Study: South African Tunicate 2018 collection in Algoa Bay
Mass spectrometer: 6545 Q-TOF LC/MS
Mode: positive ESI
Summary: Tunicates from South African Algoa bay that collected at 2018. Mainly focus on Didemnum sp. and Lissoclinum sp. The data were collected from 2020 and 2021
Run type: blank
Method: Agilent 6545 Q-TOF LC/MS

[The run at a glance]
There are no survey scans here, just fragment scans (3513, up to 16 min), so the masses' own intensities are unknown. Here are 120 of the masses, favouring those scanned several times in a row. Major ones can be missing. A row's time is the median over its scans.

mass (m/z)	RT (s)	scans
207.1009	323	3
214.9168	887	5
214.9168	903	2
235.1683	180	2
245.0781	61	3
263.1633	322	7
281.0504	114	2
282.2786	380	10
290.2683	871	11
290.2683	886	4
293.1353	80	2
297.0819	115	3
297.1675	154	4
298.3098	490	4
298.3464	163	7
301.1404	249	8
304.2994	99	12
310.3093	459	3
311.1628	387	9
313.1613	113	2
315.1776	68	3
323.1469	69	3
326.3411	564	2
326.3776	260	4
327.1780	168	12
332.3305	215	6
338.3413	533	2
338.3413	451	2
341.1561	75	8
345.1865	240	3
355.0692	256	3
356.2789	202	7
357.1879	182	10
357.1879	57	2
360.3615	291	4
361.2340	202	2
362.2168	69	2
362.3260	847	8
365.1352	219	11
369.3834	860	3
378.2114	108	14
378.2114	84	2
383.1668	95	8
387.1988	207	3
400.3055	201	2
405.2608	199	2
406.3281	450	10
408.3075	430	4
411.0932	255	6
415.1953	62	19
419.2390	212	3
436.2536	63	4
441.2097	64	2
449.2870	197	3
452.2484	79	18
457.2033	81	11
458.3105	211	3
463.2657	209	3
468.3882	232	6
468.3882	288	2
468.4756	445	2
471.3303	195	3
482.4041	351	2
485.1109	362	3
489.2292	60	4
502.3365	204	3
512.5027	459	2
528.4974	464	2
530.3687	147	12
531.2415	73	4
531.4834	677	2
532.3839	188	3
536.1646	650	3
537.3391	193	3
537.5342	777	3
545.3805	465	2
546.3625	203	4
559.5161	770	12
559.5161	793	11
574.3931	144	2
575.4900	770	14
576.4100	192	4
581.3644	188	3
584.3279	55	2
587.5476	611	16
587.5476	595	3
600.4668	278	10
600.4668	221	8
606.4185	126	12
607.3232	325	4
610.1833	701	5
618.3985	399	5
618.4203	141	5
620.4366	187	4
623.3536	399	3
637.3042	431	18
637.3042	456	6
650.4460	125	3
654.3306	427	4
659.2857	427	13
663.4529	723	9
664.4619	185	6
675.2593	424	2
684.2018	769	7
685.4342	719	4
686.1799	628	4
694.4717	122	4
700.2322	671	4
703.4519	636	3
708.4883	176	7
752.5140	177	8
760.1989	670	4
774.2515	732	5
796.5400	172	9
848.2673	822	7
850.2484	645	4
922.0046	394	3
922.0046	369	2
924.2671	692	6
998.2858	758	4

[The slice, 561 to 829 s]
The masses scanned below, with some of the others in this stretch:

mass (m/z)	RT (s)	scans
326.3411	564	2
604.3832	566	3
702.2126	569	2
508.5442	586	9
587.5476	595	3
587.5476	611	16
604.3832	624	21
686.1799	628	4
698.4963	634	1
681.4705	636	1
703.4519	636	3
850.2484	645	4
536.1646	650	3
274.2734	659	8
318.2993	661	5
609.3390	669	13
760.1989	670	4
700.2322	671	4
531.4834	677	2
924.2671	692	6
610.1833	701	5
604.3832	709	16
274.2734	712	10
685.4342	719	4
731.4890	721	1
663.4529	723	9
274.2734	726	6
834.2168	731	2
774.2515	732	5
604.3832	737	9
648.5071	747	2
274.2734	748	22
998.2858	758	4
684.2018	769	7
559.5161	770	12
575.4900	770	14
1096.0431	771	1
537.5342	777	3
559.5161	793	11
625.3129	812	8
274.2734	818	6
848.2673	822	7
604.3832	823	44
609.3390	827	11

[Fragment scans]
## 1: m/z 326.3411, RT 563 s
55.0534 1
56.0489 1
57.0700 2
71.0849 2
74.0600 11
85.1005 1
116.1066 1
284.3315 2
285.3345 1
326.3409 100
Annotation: Ion C21H44NO+, likely [M+H]+ of C21H43NO; structure open. Confidence 0.92.
Peaks: 55.0534 C4H7+; 56.0489 C3H6N+; 57.0700 C4H9+; 71.0849 C5H11+; 74.0600 C3H8NO+; 85.1005 C6H13+; 116.1066 C6H14NO+; 284.3315 C19H42N+ loss of C2H2O; 326.3409 C21H44NO+ precursor
Possible structures for C21H43NO [M+H]+ (probability): N-methyl-N-octadecylacetamide, CCCCCCCCCCCCCCCCCCN(C)C(C)=O: 0.41; other: 0.59

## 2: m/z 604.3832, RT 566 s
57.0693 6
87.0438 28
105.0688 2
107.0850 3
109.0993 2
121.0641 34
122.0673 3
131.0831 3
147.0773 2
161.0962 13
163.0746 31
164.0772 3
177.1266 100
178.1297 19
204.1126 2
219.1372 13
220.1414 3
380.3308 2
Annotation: [M+NH4]+ of C34H50O8, probably Cc1cc(CCC(=O)OCCOCCOCCOC(=O)CCc2cc(C)c(O)c(C(C)(C)C)c2)cc(C(C)(C)C)c1O. Confidence 0.72. Class: Benzene and substituted derivatives.
Peaks: 57.0693 C4H9+ (*C(C)(C)C); 87.0438 C4H7O2+; 121.0641 C8H9O+; 161.0962 C11H13O+; 163.0746 C10H11O2+; 177.1266 C12H17O+ (*Cc1cc(C)c(O)c(C(C)(C)C)c1); 219.1372 C14H19O2+ (*C(=O)CCc1cc(C)c(O)c(C(C)(C)C)c1)
Possible structures for C34H50O8 [M+NH4]+ (probability): Cc1cc(CCC(=O)OCCOCCOCCOC(=O)CCc2cc(C)c(O)c(C(C)(C)C)c2)cc(C(C)(C)C)c1O: 0.72; Cc1cc(CCC(=O)OCCOCCOCCOC(=O)CCc2cc(C)c(O)c(C(C)(C)C)c2)cc(CC(C)C)c1O: 0.03; other: 0.25

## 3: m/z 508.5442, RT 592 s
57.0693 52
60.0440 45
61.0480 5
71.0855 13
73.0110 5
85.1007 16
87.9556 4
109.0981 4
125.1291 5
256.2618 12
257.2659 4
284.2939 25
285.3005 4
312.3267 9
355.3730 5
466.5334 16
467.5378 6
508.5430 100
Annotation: Ion C34H70NO+, likely [M+H]+ of C34H69NO; structure open. Confidence 0.97. Class: Carboxylic acids and derivatives.
Peaks: 57.0693 C4H9+; 60.0440 C2H6NO+; 71.0855 C5H11+; 85.1007 C6H13+; 284.2939 C18H38NO+; 312.3267 C20H42NO+ loss of C14H28; 466.5334 C32H68N+ loss of C2H2O; 508.5430 C34H70NO+ precursor
Possible structures for C34H69NO [M+H]+ (probability): N,N-dihexadecylacetamide, CCCCCCCCCCCCCCCCN(CCCCCCCCCCCCCCCC)C(C)=O: 0.12; CCCCCCCCCCCCCCCCCCN(CCCCCCCCCCCCCC)C(C)=O (in silico): 0.05; CCCCCCCCCCCCCCCCCCCCCCCCCCCCCCCCNC(C)=O (in silico): 0.03; other: 0.80

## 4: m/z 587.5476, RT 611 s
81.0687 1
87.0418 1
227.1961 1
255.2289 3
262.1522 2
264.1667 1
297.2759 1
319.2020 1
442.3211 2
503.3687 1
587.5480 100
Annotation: Tentative composition C36H72N2NaO2+. Another ion of the same compound would help confirm this.

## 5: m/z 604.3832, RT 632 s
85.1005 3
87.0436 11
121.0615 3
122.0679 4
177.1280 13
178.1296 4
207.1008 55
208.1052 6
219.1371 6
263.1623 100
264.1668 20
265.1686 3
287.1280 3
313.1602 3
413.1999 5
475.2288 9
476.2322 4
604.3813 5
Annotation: Tentative composition C34H54NO8+. This scan alone may not settle the call.

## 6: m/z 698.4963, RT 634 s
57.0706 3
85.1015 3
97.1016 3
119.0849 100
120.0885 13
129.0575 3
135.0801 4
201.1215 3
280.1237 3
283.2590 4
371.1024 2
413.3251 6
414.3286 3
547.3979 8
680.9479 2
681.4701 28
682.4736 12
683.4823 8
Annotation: Ion C42H68NO7+, likely [M+NH4]+ of C42H64O7; structure open. Confidence 0.70.
Peaks: 119.0849 C9H11+; 135.0801 C9H11O+; 413.3251 C24H45O5+; 547.3979 C33H55O6+ loss of C9H13NO; 681.4701 C42H65O7+ loss of NH3
Possible structures for C42H64O7 [M+NH4]+ (probability): CCCCCCCCCCCCCCCCCC(=O)OCC(O)C1OC(c2ccc(C)c(C)c2)OC2COC(c3ccc(C)c(C)c3)OC21: 0.33; other: 0.67

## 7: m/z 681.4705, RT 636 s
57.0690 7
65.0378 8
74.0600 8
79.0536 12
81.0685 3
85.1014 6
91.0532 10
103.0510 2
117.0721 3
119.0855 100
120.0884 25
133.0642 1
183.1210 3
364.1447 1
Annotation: Comes out with scan 6, and the two masses fit one molecule, C42H64O7, as [M+NH4]+ there and [M+H]+ here. Going by this scan only: Low-mass fragments fit 119.0855 C9H11+, 85.1014 C6H13+, 79.0536 C6H7+, 74.0600 C3H8NO+, 65.0378 C5H5+, 57.0690 C4H9+.

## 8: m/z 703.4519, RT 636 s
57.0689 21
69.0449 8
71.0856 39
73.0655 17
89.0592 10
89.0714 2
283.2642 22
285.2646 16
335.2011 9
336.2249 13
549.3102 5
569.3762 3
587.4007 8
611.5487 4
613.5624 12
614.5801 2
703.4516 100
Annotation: Elutes with scan 6, and the two masses fit one molecule, C42H64O7, as [M+NH4]+ there and [M+Na]+ here. The ion is then C42H64NaO7+.
Peaks: 57.0689 C4H9+; 71.0856 C5H11+; 73.0655 C4H9O+; 283.2642 C18H35O2+; 335.2011 C23H27O2+; 703.4516 C42H64NaO7+ precursor
Possible structures for C42H64O7 [M+Na]+ (probability): CCCCCCCCCCCCCCCCCC(=O)OCC(O)C1OC(c2ccc(C)c(C)c2)OC2COC(c3ccc(C)c(C)c3)OC21: 0.26; other: 0.74

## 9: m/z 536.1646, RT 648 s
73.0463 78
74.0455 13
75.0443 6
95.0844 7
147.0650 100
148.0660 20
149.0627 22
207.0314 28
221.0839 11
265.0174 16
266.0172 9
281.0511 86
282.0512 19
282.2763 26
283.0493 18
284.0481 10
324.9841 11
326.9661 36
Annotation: Reads as siloxane background ion. This scan alone may not settle the call. Confidence 0.93.

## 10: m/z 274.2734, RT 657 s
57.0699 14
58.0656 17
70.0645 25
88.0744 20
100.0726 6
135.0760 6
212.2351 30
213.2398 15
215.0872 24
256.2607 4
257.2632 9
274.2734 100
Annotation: Composition C16H36NO2+; not identified further.

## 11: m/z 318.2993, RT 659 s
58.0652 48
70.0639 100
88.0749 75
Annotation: Tentative composition C18H40NO3+. Confidence 0.89.
Peaks: 58.0652 C3H8N+; 88.0749 C4H10NO+
Possible structures for C18H36O3 [M+NH4]+ (probability): 15-propoxypentadecanoic acid, CCCOCCCCCCCCCCCCCCC(=O)O: 0.05; 16-ethoxyhexadecanoic acid, CCOCCCCCCCCCCCCCCCC(=O)O: 0.04; 10(S)-Hydroxyoctadecanoic acid, CCCCCCCCC(O)CCCCCCCCC(=O)O: 0.04; other: 0.87

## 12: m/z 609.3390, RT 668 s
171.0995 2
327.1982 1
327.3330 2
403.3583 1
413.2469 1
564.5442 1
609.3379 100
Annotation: Tentative composition C34H50NaO8+. This scan alone may not settle the call.

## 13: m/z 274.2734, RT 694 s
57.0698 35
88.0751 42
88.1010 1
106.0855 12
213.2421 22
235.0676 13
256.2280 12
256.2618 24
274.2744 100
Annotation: Ion C16H36NO2+, likely [M+H]+ of C16H35NO2; structure open. This scan alone may not settle the call. Confidence 0.79.
Peaks: 57.0698 C4H9+; 88.0751 C4H10NO+ loss of C12H26O; 106.0855 C4H12NO2+ loss of C12H24; 274.2744 C16H36NO2+ precursor
Possible structures (probability): Lauryldiethanolamine, CCCCCCCCCCCCN(CCO)CCO as [M+H]+: 0.23; 3-(tridecylamino)propane-1,2-diol, CCCCCCCCCCCCCNCC(O)CO as [M+H]+: 0.08; Palmitic acid, CCCCCCCCCCCCCCCC(=O)O as [M+NH4]+: 0.03; other: 0.66

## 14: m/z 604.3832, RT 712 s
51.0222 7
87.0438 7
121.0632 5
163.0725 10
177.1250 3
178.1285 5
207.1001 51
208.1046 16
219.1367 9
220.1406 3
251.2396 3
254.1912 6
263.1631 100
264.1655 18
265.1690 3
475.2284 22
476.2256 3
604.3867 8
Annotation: Tentative composition C34H54NO8+. This scan alone may not settle the call.

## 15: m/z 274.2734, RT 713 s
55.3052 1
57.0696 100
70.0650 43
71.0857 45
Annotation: Composition C16H36NO2+; not identified further. Confidence 1.00. Class: Fatty Acyls.
Peaks: 57.0696 C4H9+; 70.0650 C4H8N+; 71.0857 C5H11+
Possible structures (probability): Octyl octanoate, CCCCCCCCOC(=O)CCCCCCC as [M+NH4]+: 0.25; Lauryldiethanolamine, CCCCCCCCCCCCN(CCO)CCO as [M+H]+: 0.16; nonyl heptanoate, CCCCCCCCCOC(=O)CCCCCC as [M+NH4]+: 0.08; 6-methylheptyl 6-methylheptanoate, CC(C)CCCCCOC(=O)CCCCC(C)C as [M+NH4]+: 0.06; octyl 6-methylheptanoate, CCCCCCCCOC(=O)CCCCC(C)C as [M+NH4]+: 0.06; other: 0.39

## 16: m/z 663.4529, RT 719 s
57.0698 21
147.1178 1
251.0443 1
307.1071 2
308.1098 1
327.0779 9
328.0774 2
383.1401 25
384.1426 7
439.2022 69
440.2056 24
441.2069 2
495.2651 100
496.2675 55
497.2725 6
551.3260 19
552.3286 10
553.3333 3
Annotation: [M+H]+ of C42H63O4P, probably Tris(2,4-di-tert-butylphenyl)phosphate, CC(C)(C)c1ccc(OP(=O)(Oc2ccc(C(C)(C)C)cc2C(C)(C)C)Oc2ccc(C(C)(C)C)cc2C(C)(C)C)c(C(C)(C)C)c1. Confidence 0.82. Class: Organic phosphoric acids and derivatives.
Peaks: 57.0698 C4H9+ (*C(C)(C)C); 327.0779 C18H16O4P+; 383.1401 C22H24O4P+; 439.2022 C26H32O4P+; 495.2651 C30H40O4P+ loss of C12H24; 551.3260 C34H48O4P+ loss of C8H16
Possible structures for C42H63O4P [M+H]+ (probability): Tris(2,4-di-tert-butylphenyl)phosphate, CC(C)(C)c1ccc(OP(=O)(Oc2ccc(C(C)(C)C)cc2C(C)(C)C)Oc2ccc(C(C)(C)C)cc2C(C)(C)C)c(C(C)(C)C)c1: 0.82; other: 0.18

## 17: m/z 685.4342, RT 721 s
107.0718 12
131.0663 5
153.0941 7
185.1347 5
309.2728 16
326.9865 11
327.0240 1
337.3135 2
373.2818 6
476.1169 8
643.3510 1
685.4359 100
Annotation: Elutes with scan 16, and the two masses fit one molecule, C42H63O4P, as [M+H]+ there and [M+Na]+ here. The ion is then C42H63NaO4P+.

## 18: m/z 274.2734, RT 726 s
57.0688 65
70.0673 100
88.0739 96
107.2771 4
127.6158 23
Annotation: Composition C16H36NO2+; not identified further. This scan alone may not settle the call. Much of the strong signal is not assigned to this ion.

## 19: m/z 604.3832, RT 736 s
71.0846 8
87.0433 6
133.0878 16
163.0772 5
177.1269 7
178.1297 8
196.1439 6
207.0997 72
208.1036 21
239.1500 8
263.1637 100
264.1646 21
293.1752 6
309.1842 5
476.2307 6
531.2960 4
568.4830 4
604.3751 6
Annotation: [M+NH4]+ of C34H50O8, probably Cc1cc(CCC(=O)OCCOCCOCCOC(=O)CCc2cc(C)c(O)c(C(C)(C)C)c2)cc(C(C)(C)C)c1O. Confidence 0.71. Class: Benzene and substituted derivatives.
Peaks: 71.0846 C5H11+; 87.0433 C4H7O2+; 177.1269 C12H17O+ (*Cc1cc(C)c(O)c(C(C)(C)C)c1); 239.1500 C10H23O6+; 263.1637 C16H23O3+ (*CCOC(=O)CCc1cc(C)c(O)c(C(C)(C)C)c1); 293.1752 C17H25O4+ (*COCCOC(=O)CCc1cc(C)c(O)c(C(C)(C)C)c1); 309.1842 C21H25O2+; 531.2960 C30H43O8+ loss of C4H11N
Possible structures for C34H50O8 [M+NH4]+ (probability): Cc1cc(CCC(=O)OCCOCCOCCOC(=O)CCc2cc(C)c(O)c(C(C)(C)C)c2)cc(C(C)(C)C)c1O: 0.71; Cc1cc(O)c(C(C)(C)C)cc1CCC(=O)OCCOCCOCCOC(=O)CCc1cc(C(C)(C)C)c(O)cc1C: 0.05; other: 0.24

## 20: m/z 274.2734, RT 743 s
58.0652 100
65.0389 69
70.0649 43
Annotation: Ion C16H36NO2+, likely [M+H]+ of C16H35NO2; structure open. Confidence 0.73.
Peaks: 58.0652 C3H8N+; 65.0389 C5H5+; 70.0649 C4H8N+
Possible structures (probability): Ethyl myristate, CCCCCCCCCCCCCC(=O)OCC as [M+NH4]+: 0.09; Butyl laurate, CCCCCCCCCCCC(=O)OCCCC as [M+NH4]+: 0.03; 1-pentoxy-N-(1-pentoxypropyl)propan-1-amine, CCCCCOC(CC)NC(CC)OCCCCC as [M+H]+: 0.03; other: 0.85

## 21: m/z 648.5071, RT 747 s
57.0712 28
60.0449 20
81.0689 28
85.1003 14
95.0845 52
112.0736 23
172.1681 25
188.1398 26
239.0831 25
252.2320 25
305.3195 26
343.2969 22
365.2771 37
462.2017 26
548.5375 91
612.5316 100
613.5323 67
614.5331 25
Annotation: Neutral losses: HCl to 612.5316. Low-mass fragments fit 85.1003 C6H13+, 60.0449 C2H6NO+.

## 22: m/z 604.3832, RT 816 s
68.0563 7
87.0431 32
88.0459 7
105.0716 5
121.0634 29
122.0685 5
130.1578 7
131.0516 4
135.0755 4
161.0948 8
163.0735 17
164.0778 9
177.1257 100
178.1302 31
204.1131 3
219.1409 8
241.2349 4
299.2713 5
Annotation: Tentative composition C34H54NO8+. This scan alone may not settle the call.

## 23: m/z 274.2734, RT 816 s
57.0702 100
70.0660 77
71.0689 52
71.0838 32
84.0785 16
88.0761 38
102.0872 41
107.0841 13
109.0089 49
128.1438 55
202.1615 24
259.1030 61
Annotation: Ion C16H36NO2+, likely [M+H]+ of C16H35NO2; structure open.

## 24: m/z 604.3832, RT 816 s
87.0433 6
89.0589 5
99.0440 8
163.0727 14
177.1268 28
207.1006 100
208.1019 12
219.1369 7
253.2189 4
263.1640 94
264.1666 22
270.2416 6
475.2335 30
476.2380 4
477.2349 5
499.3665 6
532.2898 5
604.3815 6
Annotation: [M+NH4]+ of C34H50O8, probably Cc1cc(CCC(=O)OCCOCCOCCOC(=O)CCc2cc(C)c(O)c(C(C)(C)C)c2)cc(C(C)(C)C)c1O. Confidence 0.72. Class: Benzene and substituted derivatives.
Peaks: 87.0433 C4H7O2+; 99.0440 C5H7O2+; 177.1268 C12H17O+ (*Cc1cc(C)c(O)c(C(C)(C)C)c1); 207.1006 C12H15O3+; 219.1369 C14H19O2+ (*C(=O)CCc1cc(C)c(O)c(C(C)(C)C)c1); 263.1640 C16H23O3+ (*CCOC(=O)CCc1cc(C)c(O)c(C(C)(C)C)c1); 270.2416 C16H32NO2+; 475.2335 C26H35O8+ loss of C8H19N; 532.2898 C29H42NO8+ loss of C5H12; 604.3815 C34H54NO8+ precursor
Possible structures for C34H50O8 [M+NH4]+ (probability): Cc1cc(CCC(=O)OCCOCCOCCOC(=O)CCc2cc(C)c(O)c(C(C)(C)C)c2)cc(C(C)(C)C)c1O: 0.72; Cc1cc(O)c(C(C)(C)C)cc1CCC(=O)OCCOCCOCCOC(=O)CCc1cc(C(C)(C)C)c(O)cc1C: 0.05; other: 0.23

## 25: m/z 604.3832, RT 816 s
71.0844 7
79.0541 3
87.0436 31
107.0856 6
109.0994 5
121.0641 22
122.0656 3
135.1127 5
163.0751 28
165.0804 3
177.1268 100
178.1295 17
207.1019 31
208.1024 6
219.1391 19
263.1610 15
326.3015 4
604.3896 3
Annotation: [M+NH4]+ of C34H50O8, probably Cc1cc(CCC(=O)OCCOCCOCCOC(=O)CCc2cc(C)c(O)c(C(C)(C)C)c2)cc(C(C)(C)C)c1O. Confidence 0.83. Class: Benzene and substituted derivatives.
Peaks: 87.0436 C4H7O2+; 107.0856 C8H11+; 121.0641 C8H9O+; 163.0751 C10H11O2+; 177.1268 C12H17O+ (*Cc1cc(C)c(O)c(C(C)(C)C)c1); 207.1019 C12H15O3+; 604.3896 C34H54NO8+ precursor
Possible structures for C34H50O8 [M+NH4]+ (probability): Cc1cc(CCC(=O)OCCOCCOCCOC(=O)CCc2cc(C)c(O)c(C(C)(C)C)c2)cc(C(C)(C)C)c1O: 0.83; other: 0.17

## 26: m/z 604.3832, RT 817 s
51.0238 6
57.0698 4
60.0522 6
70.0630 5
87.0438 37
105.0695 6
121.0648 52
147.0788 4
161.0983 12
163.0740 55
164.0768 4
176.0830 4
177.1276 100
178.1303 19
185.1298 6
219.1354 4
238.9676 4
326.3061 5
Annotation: [M+NH4]+ of C34H50O8, probably Cc1cc(CCC(=O)OCCOCCOCCOC(=O)CCc2cc(C)c(O)c(C(C)(C)C)c2)cc(C(C)(C)C)c1O. Confidence 0.70. Class: Benzene and substituted derivatives.
Peaks: 51.0238 C4H3+; 87.0438 C4H7O2+; 105.0695 C8H9+; 121.0648 C8H9O+; 177.1276 C12H17O+ (*Cc1cc(C)c(O)c(C(C)(C)C)c1); 326.3061 C20H40NO2+
Possible structures for C34H50O8 [M+NH4]+ (probability): Cc1cc(CCC(=O)OCCOCCOCCOC(=O)CCc2cc(C)c(O)c(C(C)(C)C)c2)cc(C(C)(C)C)c1O: 0.70; Cc1cc(CCC(=O)OCCOCCOCCOC(=O)CCc2cc(C)c(O)c(C(C)(C)C)c2)cc(CC(C)C)c1O: 0.03; other: 0.27

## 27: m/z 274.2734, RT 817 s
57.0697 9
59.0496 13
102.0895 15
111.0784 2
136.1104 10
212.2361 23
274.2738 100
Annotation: Ion C16H36NO2+, likely [M+H]+ of C16H35NO2; structure open. Confidence 0.79.
Peaks: 57.0697 C4H9+; 59.0496 C3H7O+; 212.2361 C14H30N+ loss of C2H6O2; 274.2738 C16H36NO2+ precursor
Possible structures for C16H35NO2 [M+H]+ (probability): Lauryldiethanolamine, CCCCCCCCCCCCN(CCO)CCO: 0.25; N-(2-methoxyethyl)-N-methyldodecan-1-amine oxide, CCCCCCCCCCCC[N+](C)([O-])CCOC: 0.03; other: 0.72

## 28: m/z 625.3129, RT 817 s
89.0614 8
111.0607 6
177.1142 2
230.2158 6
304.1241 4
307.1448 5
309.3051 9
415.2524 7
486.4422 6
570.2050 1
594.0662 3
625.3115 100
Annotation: Composition C34H50KO8+; not identified further. Another ion of the same compound would help confirm this.

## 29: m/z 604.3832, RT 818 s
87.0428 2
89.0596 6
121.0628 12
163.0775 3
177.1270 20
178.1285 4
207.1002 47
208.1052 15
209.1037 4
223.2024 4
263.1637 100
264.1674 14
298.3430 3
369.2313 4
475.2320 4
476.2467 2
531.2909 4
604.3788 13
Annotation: Tentatively Cc1cc(CCC(=O)OCCOCCOCCOC(=O)CCc2cc(C)c(O)c(C(C)(C)C)c2)cc(C(C)(C)C)c1O (C34H50O8, [M+NH4]+). This scan alone may not settle the call. Confidence 0.50.
Peaks: 177.1270 C12H17O+; 263.1637 C16H23O3+; 475.2320 C26H35O8+ loss of C8H19N; 604.3788 C34H54NO8+ precursor
Possible structures for C34H50O8 [M+NH4]+ (probability): Cc1cc(CCC(=O)OCCOCCOCCOC(=O)CCc2cc(C)c(O)c(C(C)(C)C)c2)cc(C(C)(C)C)c1O: 0.50; other: 0.50

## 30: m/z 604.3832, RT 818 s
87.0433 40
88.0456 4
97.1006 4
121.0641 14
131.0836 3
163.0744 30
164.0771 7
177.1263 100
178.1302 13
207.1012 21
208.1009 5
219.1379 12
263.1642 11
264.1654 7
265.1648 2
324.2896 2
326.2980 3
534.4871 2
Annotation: [M+NH4]+ of C34H50O8, probably Cc1cc(CCC(=O)OCCOCCOCCOC(=O)CCc2cc(C)c(O)c(C(C)(C)C)c2)cc(C(C)(C)C)c1O. Confidence 0.84. Class: Benzene and substituted derivatives.
Peaks: 87.0433 C4H7O2+; 121.0641 C8H9O+; 163.0744 C10H11O2+; 177.1263 C12H17O+ (*Cc1cc(C)c(O)c(C(C)(C)C)c1); 207.1012 C12H15O3+; 219.1379 C14H19O2+ (*C(=O)CCc1cc(C)c(O)c(C(C)(C)C)c1); 263.1642 C16H23O3+ (*CCOC(=O)CCc1cc(C)c(O)c(C(C)(C)C)c1)
Possible structures for C34H50O8 [M+NH4]+ (probability): Cc1cc(CCC(=O)OCCOCCOCCOC(=O)CCc2cc(C)c(O)c(C(C)(C)C)c2)cc(C(C)(C)C)c1O: 0.84; other: 0.16

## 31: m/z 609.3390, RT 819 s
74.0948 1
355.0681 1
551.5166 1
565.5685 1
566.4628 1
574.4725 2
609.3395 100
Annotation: Tentative composition C34H50NaO8+. This scan alone may not settle the call.

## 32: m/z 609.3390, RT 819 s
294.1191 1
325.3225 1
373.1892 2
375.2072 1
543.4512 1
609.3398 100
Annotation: Tentative composition C34H50NaO8+. This scan alone may not settle the call.

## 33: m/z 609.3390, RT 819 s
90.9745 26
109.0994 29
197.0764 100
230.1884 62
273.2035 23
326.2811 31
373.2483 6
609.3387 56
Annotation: Tentative composition C34H50NaO8+. This scan alone may not settle the call.

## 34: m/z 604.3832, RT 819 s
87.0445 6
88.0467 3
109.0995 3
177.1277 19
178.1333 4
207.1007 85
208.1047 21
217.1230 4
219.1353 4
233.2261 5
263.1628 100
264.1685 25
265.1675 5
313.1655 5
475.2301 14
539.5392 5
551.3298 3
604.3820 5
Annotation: [M+NH4]+ of C34H50O8, probably Cc1cc(CCC(=O)OCCOCCOCCOC(=O)CCc2cc(C)c(O)c(C(C)(C)C)c2)cc(C(C)(C)C)c1O. Confidence 0.73. Class: Benzene and substituted derivatives.
Peaks: 87.0445 C4H7O2+; 177.1277 C12H17O+ (*Cc1cc(C)c(O)c(C(C)(C)C)c1); 207.1007 C12H15O3+; 217.1230 C14H17O2+; 233.2261 C17H29+; 263.1628 C16H23O3+ (*CCOC(=O)CCc1cc(C)c(O)c(C(C)(C)C)c1); 313.1655 C16H25O6+; 475.2301 C26H35O8+ loss of C8H19N; 604.3820 C34H54NO8+ precursor
Possible structures for C34H50O8 [M+NH4]+ (probability): Cc1cc(CCC(=O)OCCOCCOCCOC(=O)CCc2cc(C)c(O)c(C(C)(C)C)c2)cc(C(C)(C)C)c1O: 0.73; Cc1cc(O)c(C(C)(C)C)cc1CCC(=O)OCCOCCOCCOC(=O)CCc1cc(C(C)(C)C)c(O)cc1C: 0.05; other: 0.22

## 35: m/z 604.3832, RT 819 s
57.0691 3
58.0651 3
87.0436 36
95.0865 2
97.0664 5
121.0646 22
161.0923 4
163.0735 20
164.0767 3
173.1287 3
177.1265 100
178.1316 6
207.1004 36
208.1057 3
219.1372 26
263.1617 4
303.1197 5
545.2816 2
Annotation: Tentatively Cc1cc(CCC(=O)OCCOCCOCCOC(=O)CCc2cc(C)c(O)c(C(C)(C)C)c2)cc(C(C)(C)C)c1O (C34H50O8, [M+NH4]+). Confidence 0.69. Class: Benzene and substituted derivatives.
Peaks: 87.0436 C4H7O2+; 121.0646 C8H9O+; 177.1265 C12H17O+; 207.1004 C12H15O3+; 219.1372 C14H19O2+
Possible structures for C34H50O8 [M+NH4]+ (probability): Cc1cc(CCC(=O)OCCOCCOCCOC(=O)CCc2cc(C)c(O)c(C(C)(C)C)c2)cc(C(C)(C)C)c1O: 0.69; Cc1cc(CCC(=O)OCCOCCOCCOC(=O)CCc2cc(C)c(O)c(C(C)(C)C)c2)cc(CC(C)C)c1O: 0.03; other: 0.28

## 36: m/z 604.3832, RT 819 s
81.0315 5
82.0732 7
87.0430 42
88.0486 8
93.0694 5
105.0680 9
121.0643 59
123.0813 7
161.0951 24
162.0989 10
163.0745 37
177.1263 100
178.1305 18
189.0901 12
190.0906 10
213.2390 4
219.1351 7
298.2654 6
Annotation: [M+NH4]+ of C34H50O8; a weak lead is Cc1cc(CCC(=O)OCCOCCOCCOC(=O)CCc2cc(C)c(O)c(C(C)(C)C)c2)cc(C(C)(C)C)c1O or something close to it. This scan alone may not settle the call. Confidence 0.68.
Peaks: 93.0694 C7H9+; 121.0643 C8H9O+; 123.0813 C8H11O+; 161.0951 C11H13O+; 163.0745 C10H11O2+; 177.1263 C12H17O+; 189.0901 C12H13O2+
Possible structures for C34H50O8 [M+NH4]+ (probability): Cc1cc(CCC(=O)OCCOCCOCCOC(=O)CCc2cc(C)c(O)c(C(C)(C)C)c2)cc(C(C)(C)C)c1O: 0.39; Cc1cc(O)c(C(C)(C)C)cc1CCC(=O)OCCOCCOCCOC(=O)CCc1cc(C(C)(C)C)c(O)cc1C: 0.05; other: 0.56

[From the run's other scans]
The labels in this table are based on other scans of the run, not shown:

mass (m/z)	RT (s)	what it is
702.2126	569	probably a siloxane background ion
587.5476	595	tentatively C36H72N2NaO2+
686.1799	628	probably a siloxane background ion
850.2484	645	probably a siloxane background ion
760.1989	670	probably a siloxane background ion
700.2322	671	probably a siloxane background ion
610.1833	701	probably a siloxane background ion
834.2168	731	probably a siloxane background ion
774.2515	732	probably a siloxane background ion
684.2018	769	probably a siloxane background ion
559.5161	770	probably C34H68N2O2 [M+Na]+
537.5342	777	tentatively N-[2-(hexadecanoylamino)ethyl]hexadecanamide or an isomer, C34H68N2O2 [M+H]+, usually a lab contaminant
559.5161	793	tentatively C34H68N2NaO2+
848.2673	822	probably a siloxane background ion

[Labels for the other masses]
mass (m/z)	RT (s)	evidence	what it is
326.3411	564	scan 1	probably C21H43NO [M+H]+
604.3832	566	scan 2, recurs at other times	likely Cc1cc(CCC(=O)OCCOCCOCCOC(=O)CCc2cc(C)c(O)c(C(C)(C)C)c2)cc(C(C)(C)C)c1O, C34H50O8 [M+NH4]+, usually a lab contaminant (perhaps background, or a peak's tail)
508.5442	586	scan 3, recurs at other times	probably C34H69NO [M+H]+ (perhaps background, or a peak's tail)
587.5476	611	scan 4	tentatively C36H72N2NaO2+
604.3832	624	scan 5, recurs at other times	tentatively C34H54NO8+ (perhaps background, or a peak's tail)
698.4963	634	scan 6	probably C42H64O7 [M+NH4]+
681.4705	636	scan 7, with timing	probably [M+H]+ of the molecule that gives 698.4963 (C42H64O7)
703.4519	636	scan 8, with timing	probably [M+Na]+ of the molecule that gives 698.4963 (C42H64O7)
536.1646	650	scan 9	probably a siloxane background ion
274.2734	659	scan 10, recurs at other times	probably C16H36NO2+ (perhaps background, or a peak's tail)
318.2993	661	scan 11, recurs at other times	tentatively C18H40NO3+ (perhaps background, or a peak's tail)
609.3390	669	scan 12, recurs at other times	tentatively C34H50NaO8+ (perhaps background, or a peak's tail)
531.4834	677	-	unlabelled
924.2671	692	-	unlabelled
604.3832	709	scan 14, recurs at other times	tentatively C34H54NO8+ (perhaps background, or a peak's tail)
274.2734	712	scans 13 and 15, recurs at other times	probably C16H35NO2 [M+H]+ (perhaps background, or a peak's tail)
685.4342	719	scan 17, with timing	probably [M+Na]+ of the molecule that gives 663.4529 (likely Tris(2,4-di-tert-butylphenyl)phosphate), usually a lab contaminant
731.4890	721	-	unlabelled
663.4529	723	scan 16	likely Tris(2,4-di-tert-butylphenyl)phosphate, C42H63O4P [M+H]+, usually a lab contaminant
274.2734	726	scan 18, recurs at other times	probably C16H36NO2+ (the spectrum may be mixed) (perhaps background, or a peak's tail)
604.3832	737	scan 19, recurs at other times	likely Cc1cc(CCC(=O)OCCOCCOCCOC(=O)CCc2cc(C)c(O)c(C(C)(C)C)c2)cc(C(C)(C)C)c1O, C34H50O8 [M+NH4]+, usually a lab contaminant (perhaps background, or a peak's tail)
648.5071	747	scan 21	unlabelled
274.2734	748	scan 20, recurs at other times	probably C16H35NO2 [M+H]+ (perhaps background, or a peak's tail)
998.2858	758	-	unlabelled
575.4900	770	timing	probably [M+K]+ of the molecule that gives 559.5161 (C34H68N2O2)
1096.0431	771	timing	probably [2M+Na]+ of the molecule that gives 559.5161 (C34H68N2O2)
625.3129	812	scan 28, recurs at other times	probably C34H50KO8+ (perhaps background, or a peak's tail)
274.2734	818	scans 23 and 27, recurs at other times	probably C16H35NO2 [M+H]+ (perhaps background, or a peak's tail)
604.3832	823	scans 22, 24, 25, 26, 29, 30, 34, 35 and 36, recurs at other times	likely Cc1cc(CCC(=O)OCCOCCOCCOC(=O)CCc2cc(C)c(O)c(C(C)(C)C)c2)cc(C(C)(C)C)c1O, C34H50O8 [M+NH4]+, usually a lab contaminant (perhaps background, or a peak's tail)
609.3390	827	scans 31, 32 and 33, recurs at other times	tentatively C34H50NaO8+ (perhaps background, or a peak's tail)

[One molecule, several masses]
- At 634 s, 3 masses probably come from one molecule, C42H64O7: 698.4963 [M+NH4]+, 681.4705 [M+H]+ and 703.4519 [M+Na]+.
- At 723 s, 2 masses probably come from one molecule, likely Tris(2,4-di-tert-butylphenyl)phosphate (C42H63O4P), usually a lab contaminant: 663.4529 [M+H]+ and 685.4342 [M+Na]+.
- At 770 s, 3 masses probably come from one molecule, C34H68N2O2: 559.5161 [M+Na]+, 575.4900 [M+K]+ and 1096.0431 [2M+Na]+.